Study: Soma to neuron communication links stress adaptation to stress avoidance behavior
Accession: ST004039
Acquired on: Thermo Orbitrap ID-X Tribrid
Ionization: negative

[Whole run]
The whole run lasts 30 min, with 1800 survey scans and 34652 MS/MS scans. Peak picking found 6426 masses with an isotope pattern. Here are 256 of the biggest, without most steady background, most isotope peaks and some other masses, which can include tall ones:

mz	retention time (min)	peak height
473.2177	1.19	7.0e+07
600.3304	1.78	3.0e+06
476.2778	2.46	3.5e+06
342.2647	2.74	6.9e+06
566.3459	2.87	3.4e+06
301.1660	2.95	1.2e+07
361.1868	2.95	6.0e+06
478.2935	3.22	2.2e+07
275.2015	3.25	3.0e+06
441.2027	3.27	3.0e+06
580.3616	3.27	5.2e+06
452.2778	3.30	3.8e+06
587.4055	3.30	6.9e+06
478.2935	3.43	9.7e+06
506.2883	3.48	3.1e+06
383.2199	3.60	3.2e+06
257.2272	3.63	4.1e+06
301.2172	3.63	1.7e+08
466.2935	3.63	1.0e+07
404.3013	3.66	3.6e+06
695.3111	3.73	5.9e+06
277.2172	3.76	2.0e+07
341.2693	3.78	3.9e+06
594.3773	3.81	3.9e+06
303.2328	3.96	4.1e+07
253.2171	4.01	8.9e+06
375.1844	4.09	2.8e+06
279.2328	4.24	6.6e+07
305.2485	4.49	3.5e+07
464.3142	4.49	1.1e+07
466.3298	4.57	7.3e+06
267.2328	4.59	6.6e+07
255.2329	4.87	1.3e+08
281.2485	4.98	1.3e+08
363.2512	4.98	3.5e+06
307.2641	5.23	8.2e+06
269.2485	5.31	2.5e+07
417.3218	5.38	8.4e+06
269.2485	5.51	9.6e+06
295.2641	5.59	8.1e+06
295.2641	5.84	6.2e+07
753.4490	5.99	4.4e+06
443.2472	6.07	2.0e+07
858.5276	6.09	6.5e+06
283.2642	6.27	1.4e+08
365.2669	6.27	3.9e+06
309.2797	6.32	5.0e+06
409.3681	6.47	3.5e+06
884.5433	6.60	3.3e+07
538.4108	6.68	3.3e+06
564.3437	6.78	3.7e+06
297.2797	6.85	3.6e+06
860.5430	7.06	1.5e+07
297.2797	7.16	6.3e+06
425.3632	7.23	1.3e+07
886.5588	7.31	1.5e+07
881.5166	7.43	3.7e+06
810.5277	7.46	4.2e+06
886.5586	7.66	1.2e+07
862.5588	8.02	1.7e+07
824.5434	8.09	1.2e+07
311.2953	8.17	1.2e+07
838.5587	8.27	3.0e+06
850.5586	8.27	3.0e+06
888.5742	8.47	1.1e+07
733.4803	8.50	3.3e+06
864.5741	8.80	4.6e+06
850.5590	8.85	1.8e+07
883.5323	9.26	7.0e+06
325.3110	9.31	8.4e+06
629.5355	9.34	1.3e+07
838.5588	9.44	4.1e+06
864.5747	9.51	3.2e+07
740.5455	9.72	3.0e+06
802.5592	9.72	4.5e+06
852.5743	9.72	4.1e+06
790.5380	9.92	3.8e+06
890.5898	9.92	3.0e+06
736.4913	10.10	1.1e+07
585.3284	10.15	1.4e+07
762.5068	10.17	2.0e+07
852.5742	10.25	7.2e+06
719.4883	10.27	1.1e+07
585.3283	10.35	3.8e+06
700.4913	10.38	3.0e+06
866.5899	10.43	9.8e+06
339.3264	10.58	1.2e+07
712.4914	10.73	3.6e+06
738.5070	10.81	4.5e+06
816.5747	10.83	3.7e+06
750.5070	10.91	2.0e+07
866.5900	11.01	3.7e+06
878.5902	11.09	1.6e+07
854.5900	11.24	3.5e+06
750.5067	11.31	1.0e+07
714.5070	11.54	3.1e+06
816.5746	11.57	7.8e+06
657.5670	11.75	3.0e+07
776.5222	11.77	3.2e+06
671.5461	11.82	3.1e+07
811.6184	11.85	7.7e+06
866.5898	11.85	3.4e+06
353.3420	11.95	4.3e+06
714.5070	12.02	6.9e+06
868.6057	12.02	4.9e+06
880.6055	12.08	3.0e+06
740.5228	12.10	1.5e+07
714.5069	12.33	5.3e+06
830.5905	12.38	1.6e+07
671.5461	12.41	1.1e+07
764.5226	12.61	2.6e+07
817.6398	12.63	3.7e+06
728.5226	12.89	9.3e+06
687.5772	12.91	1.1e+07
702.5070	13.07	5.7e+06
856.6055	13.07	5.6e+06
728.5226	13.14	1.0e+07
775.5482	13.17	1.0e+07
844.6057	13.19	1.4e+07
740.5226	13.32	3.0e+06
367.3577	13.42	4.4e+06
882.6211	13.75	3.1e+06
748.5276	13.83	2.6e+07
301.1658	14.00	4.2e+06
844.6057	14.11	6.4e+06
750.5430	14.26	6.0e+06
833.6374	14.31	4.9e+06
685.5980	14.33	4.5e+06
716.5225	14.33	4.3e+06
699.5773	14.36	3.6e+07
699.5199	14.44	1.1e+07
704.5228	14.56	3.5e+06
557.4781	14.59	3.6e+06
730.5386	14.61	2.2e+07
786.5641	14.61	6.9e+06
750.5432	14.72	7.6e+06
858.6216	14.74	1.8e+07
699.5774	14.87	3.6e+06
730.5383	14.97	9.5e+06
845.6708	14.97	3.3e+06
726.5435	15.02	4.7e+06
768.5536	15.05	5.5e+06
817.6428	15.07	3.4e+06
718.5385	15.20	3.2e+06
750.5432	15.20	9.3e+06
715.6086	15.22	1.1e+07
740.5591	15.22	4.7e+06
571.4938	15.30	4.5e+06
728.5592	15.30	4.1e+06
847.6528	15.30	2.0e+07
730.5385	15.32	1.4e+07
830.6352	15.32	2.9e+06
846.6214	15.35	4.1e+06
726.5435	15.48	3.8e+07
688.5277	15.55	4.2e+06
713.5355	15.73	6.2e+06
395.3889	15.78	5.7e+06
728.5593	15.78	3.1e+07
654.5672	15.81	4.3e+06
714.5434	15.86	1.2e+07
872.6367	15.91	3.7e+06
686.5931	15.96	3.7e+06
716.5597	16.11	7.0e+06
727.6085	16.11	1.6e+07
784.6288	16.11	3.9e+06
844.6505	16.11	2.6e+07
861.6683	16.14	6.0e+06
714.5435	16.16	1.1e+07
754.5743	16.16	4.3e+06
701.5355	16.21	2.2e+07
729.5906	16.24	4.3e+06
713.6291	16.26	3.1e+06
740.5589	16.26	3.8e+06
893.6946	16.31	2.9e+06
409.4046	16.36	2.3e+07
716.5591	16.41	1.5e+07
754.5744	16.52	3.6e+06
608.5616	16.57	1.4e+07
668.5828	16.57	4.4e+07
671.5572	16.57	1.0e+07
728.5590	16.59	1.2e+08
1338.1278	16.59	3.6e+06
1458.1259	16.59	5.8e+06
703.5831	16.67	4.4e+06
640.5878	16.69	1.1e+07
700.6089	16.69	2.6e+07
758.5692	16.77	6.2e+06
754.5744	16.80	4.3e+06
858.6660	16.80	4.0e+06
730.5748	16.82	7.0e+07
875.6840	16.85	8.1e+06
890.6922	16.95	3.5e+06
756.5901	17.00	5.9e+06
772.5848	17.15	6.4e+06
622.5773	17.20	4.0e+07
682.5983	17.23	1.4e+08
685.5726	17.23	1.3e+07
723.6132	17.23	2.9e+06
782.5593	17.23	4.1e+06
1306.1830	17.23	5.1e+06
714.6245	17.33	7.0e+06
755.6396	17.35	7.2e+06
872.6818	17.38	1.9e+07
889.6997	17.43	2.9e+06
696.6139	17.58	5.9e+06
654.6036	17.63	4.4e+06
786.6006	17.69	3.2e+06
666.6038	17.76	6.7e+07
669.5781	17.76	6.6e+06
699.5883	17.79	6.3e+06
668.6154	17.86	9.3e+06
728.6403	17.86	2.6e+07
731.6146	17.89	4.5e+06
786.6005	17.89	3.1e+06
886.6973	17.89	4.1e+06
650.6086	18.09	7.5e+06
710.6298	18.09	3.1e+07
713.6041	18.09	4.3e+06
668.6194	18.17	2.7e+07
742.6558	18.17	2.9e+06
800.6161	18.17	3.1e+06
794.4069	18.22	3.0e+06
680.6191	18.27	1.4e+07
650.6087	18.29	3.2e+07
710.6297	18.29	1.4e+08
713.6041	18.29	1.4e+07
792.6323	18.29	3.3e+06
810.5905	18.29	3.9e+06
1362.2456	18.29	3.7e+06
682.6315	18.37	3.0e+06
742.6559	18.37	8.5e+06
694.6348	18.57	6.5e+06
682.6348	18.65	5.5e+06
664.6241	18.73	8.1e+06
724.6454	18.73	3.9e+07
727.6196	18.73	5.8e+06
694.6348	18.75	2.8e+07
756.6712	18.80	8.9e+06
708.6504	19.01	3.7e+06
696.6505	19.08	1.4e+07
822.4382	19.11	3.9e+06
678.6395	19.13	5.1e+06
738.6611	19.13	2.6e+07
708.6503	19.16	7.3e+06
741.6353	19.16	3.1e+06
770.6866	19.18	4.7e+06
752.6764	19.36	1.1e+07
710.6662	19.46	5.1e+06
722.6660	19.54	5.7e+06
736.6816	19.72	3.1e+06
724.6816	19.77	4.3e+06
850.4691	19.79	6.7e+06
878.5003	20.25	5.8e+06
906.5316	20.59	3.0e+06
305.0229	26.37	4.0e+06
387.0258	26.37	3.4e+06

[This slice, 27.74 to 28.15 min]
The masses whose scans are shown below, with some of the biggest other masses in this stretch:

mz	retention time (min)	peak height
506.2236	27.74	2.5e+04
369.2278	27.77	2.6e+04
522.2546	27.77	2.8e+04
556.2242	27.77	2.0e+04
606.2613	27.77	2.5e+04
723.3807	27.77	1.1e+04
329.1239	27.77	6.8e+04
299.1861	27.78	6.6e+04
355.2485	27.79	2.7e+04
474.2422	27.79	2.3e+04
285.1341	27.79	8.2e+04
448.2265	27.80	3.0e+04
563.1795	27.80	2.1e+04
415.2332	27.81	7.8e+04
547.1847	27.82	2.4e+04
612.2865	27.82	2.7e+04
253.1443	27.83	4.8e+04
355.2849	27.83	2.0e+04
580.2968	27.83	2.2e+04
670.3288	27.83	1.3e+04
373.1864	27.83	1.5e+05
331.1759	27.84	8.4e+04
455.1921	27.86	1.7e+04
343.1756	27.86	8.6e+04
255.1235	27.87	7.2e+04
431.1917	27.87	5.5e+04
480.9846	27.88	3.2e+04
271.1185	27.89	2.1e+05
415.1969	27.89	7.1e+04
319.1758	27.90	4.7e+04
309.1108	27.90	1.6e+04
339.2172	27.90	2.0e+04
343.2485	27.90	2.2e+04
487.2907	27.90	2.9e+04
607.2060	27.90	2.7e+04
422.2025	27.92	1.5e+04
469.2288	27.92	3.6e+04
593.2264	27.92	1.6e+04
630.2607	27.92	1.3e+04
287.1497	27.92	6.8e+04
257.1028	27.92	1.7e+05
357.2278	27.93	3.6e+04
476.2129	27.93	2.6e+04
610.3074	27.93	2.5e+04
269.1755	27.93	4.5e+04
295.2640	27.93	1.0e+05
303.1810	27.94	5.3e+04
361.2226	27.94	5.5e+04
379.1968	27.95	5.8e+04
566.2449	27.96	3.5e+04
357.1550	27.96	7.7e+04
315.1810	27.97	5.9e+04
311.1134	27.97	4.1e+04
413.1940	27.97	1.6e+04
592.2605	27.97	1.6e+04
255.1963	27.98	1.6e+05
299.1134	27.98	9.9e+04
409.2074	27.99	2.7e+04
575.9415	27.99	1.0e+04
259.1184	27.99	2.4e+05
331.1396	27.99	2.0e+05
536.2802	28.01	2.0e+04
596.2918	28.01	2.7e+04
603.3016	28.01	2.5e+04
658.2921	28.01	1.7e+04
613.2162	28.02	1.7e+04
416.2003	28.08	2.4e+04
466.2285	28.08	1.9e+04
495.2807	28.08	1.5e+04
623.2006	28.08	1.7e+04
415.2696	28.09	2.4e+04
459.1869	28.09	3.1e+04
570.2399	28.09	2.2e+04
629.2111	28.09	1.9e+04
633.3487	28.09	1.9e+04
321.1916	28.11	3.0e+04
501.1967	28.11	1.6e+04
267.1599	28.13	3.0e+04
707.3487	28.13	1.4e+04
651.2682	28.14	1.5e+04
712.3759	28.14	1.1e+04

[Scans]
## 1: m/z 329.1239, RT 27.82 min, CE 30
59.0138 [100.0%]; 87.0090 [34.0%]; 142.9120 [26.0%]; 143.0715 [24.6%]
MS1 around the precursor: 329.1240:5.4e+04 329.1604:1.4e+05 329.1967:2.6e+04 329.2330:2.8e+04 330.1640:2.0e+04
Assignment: Tentative composition C15H21O8-. A better scan would help confirm this. Confidence 0.90. The spectrum may be mixed.
Peak assignments: 59.0138 = C2H3O2-; 87.0090 = C3H3O3-; 143.0715 = C7H11O3- (C8H10O5 lost)

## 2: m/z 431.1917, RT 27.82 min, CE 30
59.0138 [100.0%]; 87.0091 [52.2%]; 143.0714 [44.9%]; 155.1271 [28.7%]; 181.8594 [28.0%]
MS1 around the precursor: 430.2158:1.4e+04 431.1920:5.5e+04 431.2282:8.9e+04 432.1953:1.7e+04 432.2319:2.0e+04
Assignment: Tentative composition C20H31O10-. Confidence 0.86. The spectrum may be mixed.
Peak assignments: 59.0138 = C2H3O2-; 87.0091 = C3H3O3-; 143.0714 = C7H11O3-

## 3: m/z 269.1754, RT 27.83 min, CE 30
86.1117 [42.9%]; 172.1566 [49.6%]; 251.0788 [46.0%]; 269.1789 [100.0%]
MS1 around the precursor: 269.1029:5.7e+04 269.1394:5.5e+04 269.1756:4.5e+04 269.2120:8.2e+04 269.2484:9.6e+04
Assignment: Tentative composition C15H25O4-. A better scan would help confirm this. The spectrum may be mixed.

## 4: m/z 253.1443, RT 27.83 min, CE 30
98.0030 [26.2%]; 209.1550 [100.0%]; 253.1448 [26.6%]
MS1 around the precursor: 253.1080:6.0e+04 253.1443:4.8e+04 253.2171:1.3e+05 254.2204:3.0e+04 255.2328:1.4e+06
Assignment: Tentative composition C14H21O4-. A better scan would help confirm this. Confidence 0.89. The spectrum may be mixed.
Peak assignments: 209.1550 = C13H21O2- (CO2 lost); 253.1448 = C14H21O4- precursor

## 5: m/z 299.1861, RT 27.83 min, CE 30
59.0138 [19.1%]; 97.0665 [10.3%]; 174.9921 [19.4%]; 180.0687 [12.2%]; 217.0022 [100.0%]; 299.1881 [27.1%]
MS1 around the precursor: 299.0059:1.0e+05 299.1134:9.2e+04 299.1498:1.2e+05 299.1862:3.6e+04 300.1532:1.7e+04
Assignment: Tentative composition C16H27O5-. Another ion of the same compound would help confirm this. Much of the strong signal is not assigned to this ion. The spectrum may be mixed.

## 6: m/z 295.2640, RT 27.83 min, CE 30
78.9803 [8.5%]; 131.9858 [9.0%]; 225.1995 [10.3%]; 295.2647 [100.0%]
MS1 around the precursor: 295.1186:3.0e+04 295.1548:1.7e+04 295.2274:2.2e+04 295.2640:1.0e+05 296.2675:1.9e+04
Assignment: Tentative composition C19H35O2-. A better scan would help confirm this.

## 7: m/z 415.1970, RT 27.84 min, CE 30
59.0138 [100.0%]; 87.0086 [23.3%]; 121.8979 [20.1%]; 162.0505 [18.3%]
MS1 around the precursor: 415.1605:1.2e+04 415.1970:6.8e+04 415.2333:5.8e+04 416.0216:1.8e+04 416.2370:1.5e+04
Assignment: The ion is C20H31O9-. A better scan would help confirm this. Confidence 0.94. The spectrum may be mixed.
Peak assignments: 59.0138 = C2H3O2-; 87.0086 = C3H3O3-

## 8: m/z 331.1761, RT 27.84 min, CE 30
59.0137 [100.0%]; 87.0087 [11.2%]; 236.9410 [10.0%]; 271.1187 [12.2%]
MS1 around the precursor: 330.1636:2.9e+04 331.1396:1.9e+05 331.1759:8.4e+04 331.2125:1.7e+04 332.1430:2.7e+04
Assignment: The ion is C16H27O7-. Confidence 0.98.
Peak assignments: 59.0137 = C2H3O2-; 87.0087 = C3H3O3-; 271.1187 = C13H19O6- (C3H8O lost)

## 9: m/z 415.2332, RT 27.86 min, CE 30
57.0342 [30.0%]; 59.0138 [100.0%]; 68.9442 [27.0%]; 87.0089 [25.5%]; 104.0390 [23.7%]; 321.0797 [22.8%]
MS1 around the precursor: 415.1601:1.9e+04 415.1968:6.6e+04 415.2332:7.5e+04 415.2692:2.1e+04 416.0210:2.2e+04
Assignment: The ion is C21H35O8-. Confidence 0.99.
Peak assignments: 57.0342 = C3H5O-; 59.0138 = C2H3O2-; 87.0089 = C3H3O3-

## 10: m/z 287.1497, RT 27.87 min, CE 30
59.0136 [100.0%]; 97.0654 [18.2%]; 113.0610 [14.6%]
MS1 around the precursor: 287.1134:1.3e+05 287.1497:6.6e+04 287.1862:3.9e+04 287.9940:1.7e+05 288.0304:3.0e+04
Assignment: The ion is C14H23O6-. Confidence 0.93.
Peak assignments: 59.0136 = C2H3O2-; 97.0654 = C6H9O- (C8H14O5 lost); 113.0610 = C6H9O2- (C8H14O4 lost)

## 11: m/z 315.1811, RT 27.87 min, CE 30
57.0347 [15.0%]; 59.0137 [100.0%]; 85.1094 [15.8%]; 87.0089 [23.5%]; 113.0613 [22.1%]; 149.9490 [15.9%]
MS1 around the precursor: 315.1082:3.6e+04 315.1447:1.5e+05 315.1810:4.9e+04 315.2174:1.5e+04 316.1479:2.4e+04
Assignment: The ion is C16H27O6-. Confidence 0.99.
Peak assignments: 57.0347 = C3H5O-; 59.0137 = C2H3O2-; 87.0089 = C3H3O3-; 113.0613 = C6H9O2-

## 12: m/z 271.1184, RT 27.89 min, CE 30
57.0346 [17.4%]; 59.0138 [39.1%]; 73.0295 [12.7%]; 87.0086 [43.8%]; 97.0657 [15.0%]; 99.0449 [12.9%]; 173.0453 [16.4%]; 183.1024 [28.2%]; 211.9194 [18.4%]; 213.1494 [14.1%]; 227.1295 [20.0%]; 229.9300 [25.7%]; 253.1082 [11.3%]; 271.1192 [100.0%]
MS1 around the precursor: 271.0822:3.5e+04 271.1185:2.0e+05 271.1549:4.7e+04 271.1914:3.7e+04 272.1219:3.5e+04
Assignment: The ion is C13H19O6-. Confidence 0.98.
Peak assignments: 57.0346 = C3H5O-; 59.0138 = C2H3O2-; 73.0295 = C3H5O2- (C10H14O4 lost); 87.0086 = C3H3O3- (C10H16O3 lost); 97.0657 = C6H9O- (C7H10O5 lost); 99.0449 = C5H7O2- (C8H12O4 lost); 173.0453 = C7H9O5- (C6H10O lost); 183.1024 = C10H15O3- (C3H4O3 lost); 227.1295 = C12H19O4- (CO2 lost); 253.1082 = C13H17O5- (H2O lost); 271.1192 = C13H19O6- precursor

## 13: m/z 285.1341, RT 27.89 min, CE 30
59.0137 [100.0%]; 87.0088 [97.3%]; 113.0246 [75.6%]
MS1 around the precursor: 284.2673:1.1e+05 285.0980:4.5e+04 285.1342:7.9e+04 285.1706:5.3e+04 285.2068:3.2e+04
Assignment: The ion is C14H21O6-. Confidence 0.97.
Peak assignments: 59.0137 = C2H3O2-; 87.0088 = C3H3O3- (C11H18O3 lost); 113.0246 = C5H5O3- (C9H16O3 lost)

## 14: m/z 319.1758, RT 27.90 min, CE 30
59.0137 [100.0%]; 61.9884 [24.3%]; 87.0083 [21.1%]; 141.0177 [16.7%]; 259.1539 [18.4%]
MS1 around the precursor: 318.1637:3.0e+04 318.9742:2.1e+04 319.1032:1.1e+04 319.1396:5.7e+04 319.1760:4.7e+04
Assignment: The ion is C15H27O7-. Confidence 0.97.
Peak assignments: 59.0137 = C2H3O2-; 87.0083 = C3H3O3-

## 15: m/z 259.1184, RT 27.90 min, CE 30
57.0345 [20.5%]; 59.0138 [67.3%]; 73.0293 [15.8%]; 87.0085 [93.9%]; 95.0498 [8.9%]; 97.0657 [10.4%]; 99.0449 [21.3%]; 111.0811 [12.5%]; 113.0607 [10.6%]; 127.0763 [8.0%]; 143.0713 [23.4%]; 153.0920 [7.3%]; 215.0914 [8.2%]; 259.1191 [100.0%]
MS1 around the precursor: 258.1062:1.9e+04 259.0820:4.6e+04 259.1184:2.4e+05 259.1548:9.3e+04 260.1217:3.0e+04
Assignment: The ion is C12H19O6-. Confidence 0.99.
Peak assignments: 57.0345 = C3H5O-; 59.0138 = C2H3O2-; 73.0293 = C3H5O2- (C9H14O4 lost); 87.0085 = C3H3O3- (C9H16O3 lost); 95.0498 = C6H7O- (C6H12O5 lost); 97.0657 = C6H9O- (C6H10O5 lost); 99.0449 = C5H7O2- (C7H12O4 lost); 111.0811 = C7H11O- (C5H8O5 lost); 113.0607 = C6H9O2- (C6H10O4 lost); 127.0763 = C7H11O2- (C5H8O4 lost); 143.0713 = C7H11O3- (C5H8O3 lost); 153.0920 = C9H13O2- (C3H6O4 lost); 215.0914 = C10H15O5- (C2H4O lost); 259.1191 = C12H19O6- precursor

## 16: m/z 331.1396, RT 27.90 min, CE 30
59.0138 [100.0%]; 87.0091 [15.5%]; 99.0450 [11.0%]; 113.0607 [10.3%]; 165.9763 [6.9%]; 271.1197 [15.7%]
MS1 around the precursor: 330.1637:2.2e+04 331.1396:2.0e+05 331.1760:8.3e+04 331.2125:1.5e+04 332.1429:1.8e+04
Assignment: The ion is C15H23O8-. Confidence 0.99.
Peak assignments: 59.0138 = C2H3O2-; 87.0091 = C3H3O3-; 99.0450 = C5H7O2-; 113.0607 = C6H9O2-

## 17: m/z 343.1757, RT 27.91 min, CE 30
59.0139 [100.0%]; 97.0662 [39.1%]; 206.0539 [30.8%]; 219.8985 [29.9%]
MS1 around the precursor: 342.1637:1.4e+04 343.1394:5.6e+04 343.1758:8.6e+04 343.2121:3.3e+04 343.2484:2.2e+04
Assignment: The ion is C17H27O7-. Confidence 0.98.
Peak assignments: 59.0139 = C2H3O2-; 97.0662 = C6H9O-

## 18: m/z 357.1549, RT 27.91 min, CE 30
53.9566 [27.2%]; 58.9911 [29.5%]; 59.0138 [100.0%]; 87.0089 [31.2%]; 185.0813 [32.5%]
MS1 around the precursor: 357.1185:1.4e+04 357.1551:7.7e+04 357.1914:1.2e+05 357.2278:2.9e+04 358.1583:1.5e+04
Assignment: The ion is C17H25O8-. Confidence 0.96.
Peak assignments: 59.0138 = C2H3O2-; 87.0089 = C3H3O3-; 185.0813 = C9H13O4- (C8H12O4 lost)

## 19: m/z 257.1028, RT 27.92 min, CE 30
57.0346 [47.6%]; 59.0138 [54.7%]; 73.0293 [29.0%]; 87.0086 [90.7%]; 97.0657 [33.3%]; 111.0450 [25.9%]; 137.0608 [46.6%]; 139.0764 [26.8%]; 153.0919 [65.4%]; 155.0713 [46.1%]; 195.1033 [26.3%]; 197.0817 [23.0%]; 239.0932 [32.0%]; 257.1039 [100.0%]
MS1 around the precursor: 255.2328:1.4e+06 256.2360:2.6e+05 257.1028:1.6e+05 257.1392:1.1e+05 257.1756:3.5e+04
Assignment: The ion is C12H17O6-. Confidence 0.99.
Peak assignments: 57.0346 = C3H5O-; 59.0138 = C2H3O2- (C10H14O4 lost); 73.0293 = C3H5O2- (C9H12O4 lost); 87.0086 = C3H3O3- (C9H14O3 lost); 97.0657 = C6H9O- (C6H8O5 lost); 111.0450 = C6H7O2- (C6H10O4 lost); 137.0608 = C8H9O2- (C4H8O4 lost); 139.0764 = C8H11O2- (C4H6O4 lost); 153.0919 = C9H13O2- (C3H4O4 lost); 155.0713 = C8H11O3- (C4H6O3 lost); 195.1033 = C11H15O3- (CH2O3 lost); 197.0817 = C10H13O4- (C2H4O2 lost); 239.0932 = C12H15O5- (H2O lost); 257.1039 = C12H17O6- precursor

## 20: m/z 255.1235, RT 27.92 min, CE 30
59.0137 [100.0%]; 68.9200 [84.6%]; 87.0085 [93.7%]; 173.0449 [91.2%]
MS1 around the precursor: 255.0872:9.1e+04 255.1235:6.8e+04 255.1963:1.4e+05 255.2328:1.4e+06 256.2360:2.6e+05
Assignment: The ion is C13H19O5-. Confidence 1.00.
Peak assignments: 59.0137 = C2H3O2- (C11H16O3 lost); 87.0085 = C3H3O3- (C10H16O2 lost); 173.0449 = C7H9O5- (C6H10 lost)

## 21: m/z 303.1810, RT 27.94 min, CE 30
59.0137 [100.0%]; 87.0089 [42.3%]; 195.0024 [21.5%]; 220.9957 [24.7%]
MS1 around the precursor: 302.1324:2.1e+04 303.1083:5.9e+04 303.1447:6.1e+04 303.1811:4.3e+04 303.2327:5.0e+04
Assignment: The ion is C15H27O6-. Confidence 0.98.
Peak assignments: 59.0137 = C2H3O2-; 87.0089 = C3H3O3-

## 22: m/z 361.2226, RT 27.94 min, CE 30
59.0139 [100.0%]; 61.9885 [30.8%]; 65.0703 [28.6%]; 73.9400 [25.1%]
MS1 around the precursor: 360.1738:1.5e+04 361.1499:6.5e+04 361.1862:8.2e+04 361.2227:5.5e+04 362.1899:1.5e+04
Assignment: The ion is C18H33O7-. Confidence 0.90.
Peak assignments: 59.0139 = C2H3O2-

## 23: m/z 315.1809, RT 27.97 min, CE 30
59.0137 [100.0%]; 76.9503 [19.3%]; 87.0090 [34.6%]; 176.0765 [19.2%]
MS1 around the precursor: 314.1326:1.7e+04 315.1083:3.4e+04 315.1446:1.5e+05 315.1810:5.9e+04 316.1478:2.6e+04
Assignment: The ion is C16H27O6-. Confidence 0.90.
Peak assignments: 59.0137 = C2H3O2-; 87.0090 = C3H3O3-

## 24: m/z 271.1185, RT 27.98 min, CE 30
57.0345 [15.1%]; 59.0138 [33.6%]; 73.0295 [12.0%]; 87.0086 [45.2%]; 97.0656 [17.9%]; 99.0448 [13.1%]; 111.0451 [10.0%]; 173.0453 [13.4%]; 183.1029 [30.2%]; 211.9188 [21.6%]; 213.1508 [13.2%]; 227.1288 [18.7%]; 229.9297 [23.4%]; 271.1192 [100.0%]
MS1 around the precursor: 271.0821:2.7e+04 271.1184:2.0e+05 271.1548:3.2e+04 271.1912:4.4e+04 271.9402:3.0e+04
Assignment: The ion is C13H19O6-. Confidence 0.98.
Peak assignments: 57.0345 = C3H5O-; 59.0138 = C2H3O2-; 73.0295 = C3H5O2- (C10H14O4 lost); 87.0086 = C3H3O3- (C10H16O3 lost); 97.0656 = C6H9O- (C7H10O5 lost); 99.0448 = C5H7O2- (C8H12O4 lost); 111.0451 = C6H7O2- (C7H12O4 lost); 173.0453 = C7H9O5- (C6H10O lost); 183.1029 = C10H15O3- (C3H4O3 lost); 227.1288 = C12H19O4- (CO2 lost); 271.1192 = C13H19O6- precursor

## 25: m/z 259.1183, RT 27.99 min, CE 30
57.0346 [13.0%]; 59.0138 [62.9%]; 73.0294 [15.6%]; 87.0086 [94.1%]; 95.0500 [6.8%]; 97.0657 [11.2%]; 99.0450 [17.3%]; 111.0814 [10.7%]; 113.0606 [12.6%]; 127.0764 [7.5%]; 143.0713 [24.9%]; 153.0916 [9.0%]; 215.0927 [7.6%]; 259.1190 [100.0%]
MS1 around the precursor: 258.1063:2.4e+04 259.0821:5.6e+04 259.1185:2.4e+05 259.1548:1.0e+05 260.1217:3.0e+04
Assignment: The ion is C12H19O6-. Confidence 1.00.
Peak assignments: 57.0346 = C3H5O-; 59.0138 = C2H3O2-; 73.0294 = C3H5O2- (C9H14O4 lost); 87.0086 = C3H3O3- (C9H16O3 lost); 95.0500 = C6H7O- (C6H12O5 lost); 97.0657 = C6H9O- (C6H10O5 lost); 99.0450 = C5H7O2- (C7H12O4 lost); 111.0814 = C7H11O- (C5H8O5 lost); 113.0606 = C6H9O2- (C6H10O4 lost); 127.0764 = C7H11O2- (C5H8O4 lost); 143.0713 = C7H11O3- (C5H8O3 lost); 153.0916 = C9H13O2- (C3H6O4 lost); 215.0927 = C10H15O5- (C2H4O lost); 259.1190 = C12H19O6- precursor

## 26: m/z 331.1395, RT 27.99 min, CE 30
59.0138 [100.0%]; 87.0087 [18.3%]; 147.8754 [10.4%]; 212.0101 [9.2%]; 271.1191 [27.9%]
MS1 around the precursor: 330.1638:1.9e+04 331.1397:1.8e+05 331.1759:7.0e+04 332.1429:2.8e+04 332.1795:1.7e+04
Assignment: The ion is C15H23O8-. Confidence 0.99.
Peak assignments: 59.0138 = C2H3O2-; 87.0087 = C3H3O3-; 271.1191 = C13H19O6- (C2H4O2 lost)

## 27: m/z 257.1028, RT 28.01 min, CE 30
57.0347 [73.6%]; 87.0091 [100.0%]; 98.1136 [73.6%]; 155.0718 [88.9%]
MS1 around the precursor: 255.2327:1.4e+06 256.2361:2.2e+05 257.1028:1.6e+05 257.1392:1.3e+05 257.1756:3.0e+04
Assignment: The ion is C12H17O6-. Confidence 0.97.
Peak assignments: 57.0347 = C3H5O-; 87.0091 = C3H3O3- (C9H14O3 lost); 155.0718 = C8H11O3- (C4H6O3 lost)

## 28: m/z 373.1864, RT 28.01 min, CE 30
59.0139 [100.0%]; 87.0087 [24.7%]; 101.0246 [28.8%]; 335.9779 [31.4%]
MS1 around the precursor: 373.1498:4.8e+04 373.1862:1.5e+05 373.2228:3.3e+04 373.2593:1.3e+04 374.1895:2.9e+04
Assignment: The ion is C18H29O8-. Confidence 0.96.
Peak assignments: 59.0139 = C2H3O2-; 87.0087 = C3H3O3-; 101.0246 = C4H5O3-

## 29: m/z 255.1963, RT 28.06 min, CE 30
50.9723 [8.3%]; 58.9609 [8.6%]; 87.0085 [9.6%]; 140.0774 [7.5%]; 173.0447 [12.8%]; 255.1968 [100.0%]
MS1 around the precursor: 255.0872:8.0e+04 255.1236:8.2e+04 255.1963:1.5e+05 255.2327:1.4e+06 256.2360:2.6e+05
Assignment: The ion is C15H27O3-. A better scan would help confirm this. The spectrum may be mixed.

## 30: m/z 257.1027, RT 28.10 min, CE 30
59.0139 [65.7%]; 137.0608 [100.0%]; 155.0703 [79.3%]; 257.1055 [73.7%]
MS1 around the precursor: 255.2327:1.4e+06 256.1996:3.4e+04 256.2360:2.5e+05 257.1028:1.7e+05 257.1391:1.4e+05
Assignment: C12H17O6-; most likely C12H18O6 as [M-H]-. No structure assigned. Confidence 0.75. The spectrum may be mixed.
Peak assignments: 59.0139 = C2H3O2- (C10H14O4 lost); 137.0608 = C8H9O2- (C4H8O4 lost); 257.1055 = C12H17O6- precursor
Chance of each structure for C12H18O6 [M-H]-: CC1(C)OC(CO)C(C(O)C=CC=CC(=O)O)O1, p=0.18; CC(=O)OCC1CC(C(=O)O)C2OC(C)(C)OC12, p=0.07; 3,5-diacetyloxy-4-methylcyclohexane-1-carboxylic acid, CC(=O)OC1CC(C(=O)O)CC(OC(C)=O)C1C, p=0.04; 2-[(3S,5R)-3,5-diacetyloxycyclohexyl]acetic acid, CC(=O)OC1CC(CC(=O)O)CC(OC(C)=O)C1, p=0.03; not listed, p=0.68

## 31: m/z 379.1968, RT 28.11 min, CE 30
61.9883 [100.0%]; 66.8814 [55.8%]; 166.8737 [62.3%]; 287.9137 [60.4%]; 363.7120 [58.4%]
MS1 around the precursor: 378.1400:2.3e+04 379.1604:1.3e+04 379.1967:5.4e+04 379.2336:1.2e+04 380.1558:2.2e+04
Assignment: Tentative composition C17H31O9-. A better scan would help confirm this. Much of the strong signal is not assigned to this ion.

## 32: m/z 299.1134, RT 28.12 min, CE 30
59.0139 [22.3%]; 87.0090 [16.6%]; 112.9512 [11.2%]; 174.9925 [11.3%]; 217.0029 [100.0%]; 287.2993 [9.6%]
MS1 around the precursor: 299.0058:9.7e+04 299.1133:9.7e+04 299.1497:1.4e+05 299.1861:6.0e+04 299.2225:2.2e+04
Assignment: Unknown. The spectrum may be mixed.

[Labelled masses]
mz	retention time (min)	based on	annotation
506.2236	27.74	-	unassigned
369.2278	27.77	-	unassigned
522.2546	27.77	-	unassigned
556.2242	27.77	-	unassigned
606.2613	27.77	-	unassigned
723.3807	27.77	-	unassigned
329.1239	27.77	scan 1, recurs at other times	tentatively C15H21O8- (the spectrum may be mixed) (perhaps background, or a peak's tail)
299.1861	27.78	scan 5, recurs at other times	tentatively C16H27O5- (the spectrum may be mixed) (perhaps background, or a peak's tail)
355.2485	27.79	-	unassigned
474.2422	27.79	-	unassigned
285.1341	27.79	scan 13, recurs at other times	C14H21O6- (perhaps background, or a peak's tail)
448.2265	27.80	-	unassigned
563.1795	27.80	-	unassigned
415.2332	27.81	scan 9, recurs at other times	C21H35O8- (perhaps background, or a peak's tail)
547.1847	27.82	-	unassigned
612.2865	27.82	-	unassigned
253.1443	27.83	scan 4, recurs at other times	tentatively C14H21O4- (the spectrum may be mixed) (perhaps background, or a peak's tail)
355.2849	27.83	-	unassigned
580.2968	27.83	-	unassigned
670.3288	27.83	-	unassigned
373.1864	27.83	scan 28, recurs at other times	C18H29O8- (perhaps background, or a peak's tail)
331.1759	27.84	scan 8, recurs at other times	C16H27O7- (perhaps background, or a peak's tail)
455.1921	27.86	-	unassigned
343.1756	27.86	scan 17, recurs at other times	C17H27O7- (perhaps background, or a peak's tail)
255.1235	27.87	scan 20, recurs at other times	C13H19O5- (perhaps background, or a peak's tail)
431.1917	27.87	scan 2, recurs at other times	tentatively C20H31O10- (the spectrum may be mixed) (perhaps background, or a peak's tail)
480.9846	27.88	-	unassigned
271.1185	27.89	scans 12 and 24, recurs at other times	C13H19O6- (perhaps background, or a peak's tail)
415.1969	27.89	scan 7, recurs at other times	probably C20H31O9- (the spectrum may be mixed) (perhaps background, or a peak's tail)
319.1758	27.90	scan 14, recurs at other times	C15H27O7- (perhaps background, or a peak's tail)
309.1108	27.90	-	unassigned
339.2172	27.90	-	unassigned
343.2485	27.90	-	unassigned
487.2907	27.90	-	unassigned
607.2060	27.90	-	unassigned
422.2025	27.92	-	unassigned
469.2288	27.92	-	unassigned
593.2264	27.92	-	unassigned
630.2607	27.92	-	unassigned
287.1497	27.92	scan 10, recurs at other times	C14H23O6- (perhaps background, or a peak's tail)
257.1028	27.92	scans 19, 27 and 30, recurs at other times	probably C12H18O6 [M-H]- (the spectrum may be mixed) (perhaps background, or a peak's tail)
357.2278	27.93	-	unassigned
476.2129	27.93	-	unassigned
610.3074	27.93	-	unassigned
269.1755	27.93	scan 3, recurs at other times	tentatively C15H25O4- (the spectrum may be mixed) (perhaps background, or a peak's tail)
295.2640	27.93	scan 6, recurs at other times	tentatively C19H35O2- (perhaps background, or a peak's tail)
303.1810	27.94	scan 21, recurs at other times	C15H27O6- (perhaps background, or a peak's tail)
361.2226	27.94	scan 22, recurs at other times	C18H33O7- (perhaps background, or a peak's tail)
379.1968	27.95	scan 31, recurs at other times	tentatively C17H31O9- (the spectrum may be mixed) (perhaps background, or a peak's tail)
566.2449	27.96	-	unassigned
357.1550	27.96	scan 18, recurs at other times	C17H25O8- (perhaps background, or a peak's tail)
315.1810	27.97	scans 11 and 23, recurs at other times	C16H27O6- (perhaps background, or a peak's tail)
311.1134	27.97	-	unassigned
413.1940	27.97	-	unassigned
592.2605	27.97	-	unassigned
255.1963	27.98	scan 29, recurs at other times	probably C15H27O3- (the spectrum may be mixed) (perhaps background, or a peak's tail)
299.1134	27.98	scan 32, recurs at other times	unassigned (perhaps background, or a peak's tail)
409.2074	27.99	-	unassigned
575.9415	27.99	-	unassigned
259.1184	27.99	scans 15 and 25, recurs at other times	C12H19O6- (perhaps background, or a peak's tail)
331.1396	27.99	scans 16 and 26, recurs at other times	C15H23O8- (perhaps background, or a peak's tail)
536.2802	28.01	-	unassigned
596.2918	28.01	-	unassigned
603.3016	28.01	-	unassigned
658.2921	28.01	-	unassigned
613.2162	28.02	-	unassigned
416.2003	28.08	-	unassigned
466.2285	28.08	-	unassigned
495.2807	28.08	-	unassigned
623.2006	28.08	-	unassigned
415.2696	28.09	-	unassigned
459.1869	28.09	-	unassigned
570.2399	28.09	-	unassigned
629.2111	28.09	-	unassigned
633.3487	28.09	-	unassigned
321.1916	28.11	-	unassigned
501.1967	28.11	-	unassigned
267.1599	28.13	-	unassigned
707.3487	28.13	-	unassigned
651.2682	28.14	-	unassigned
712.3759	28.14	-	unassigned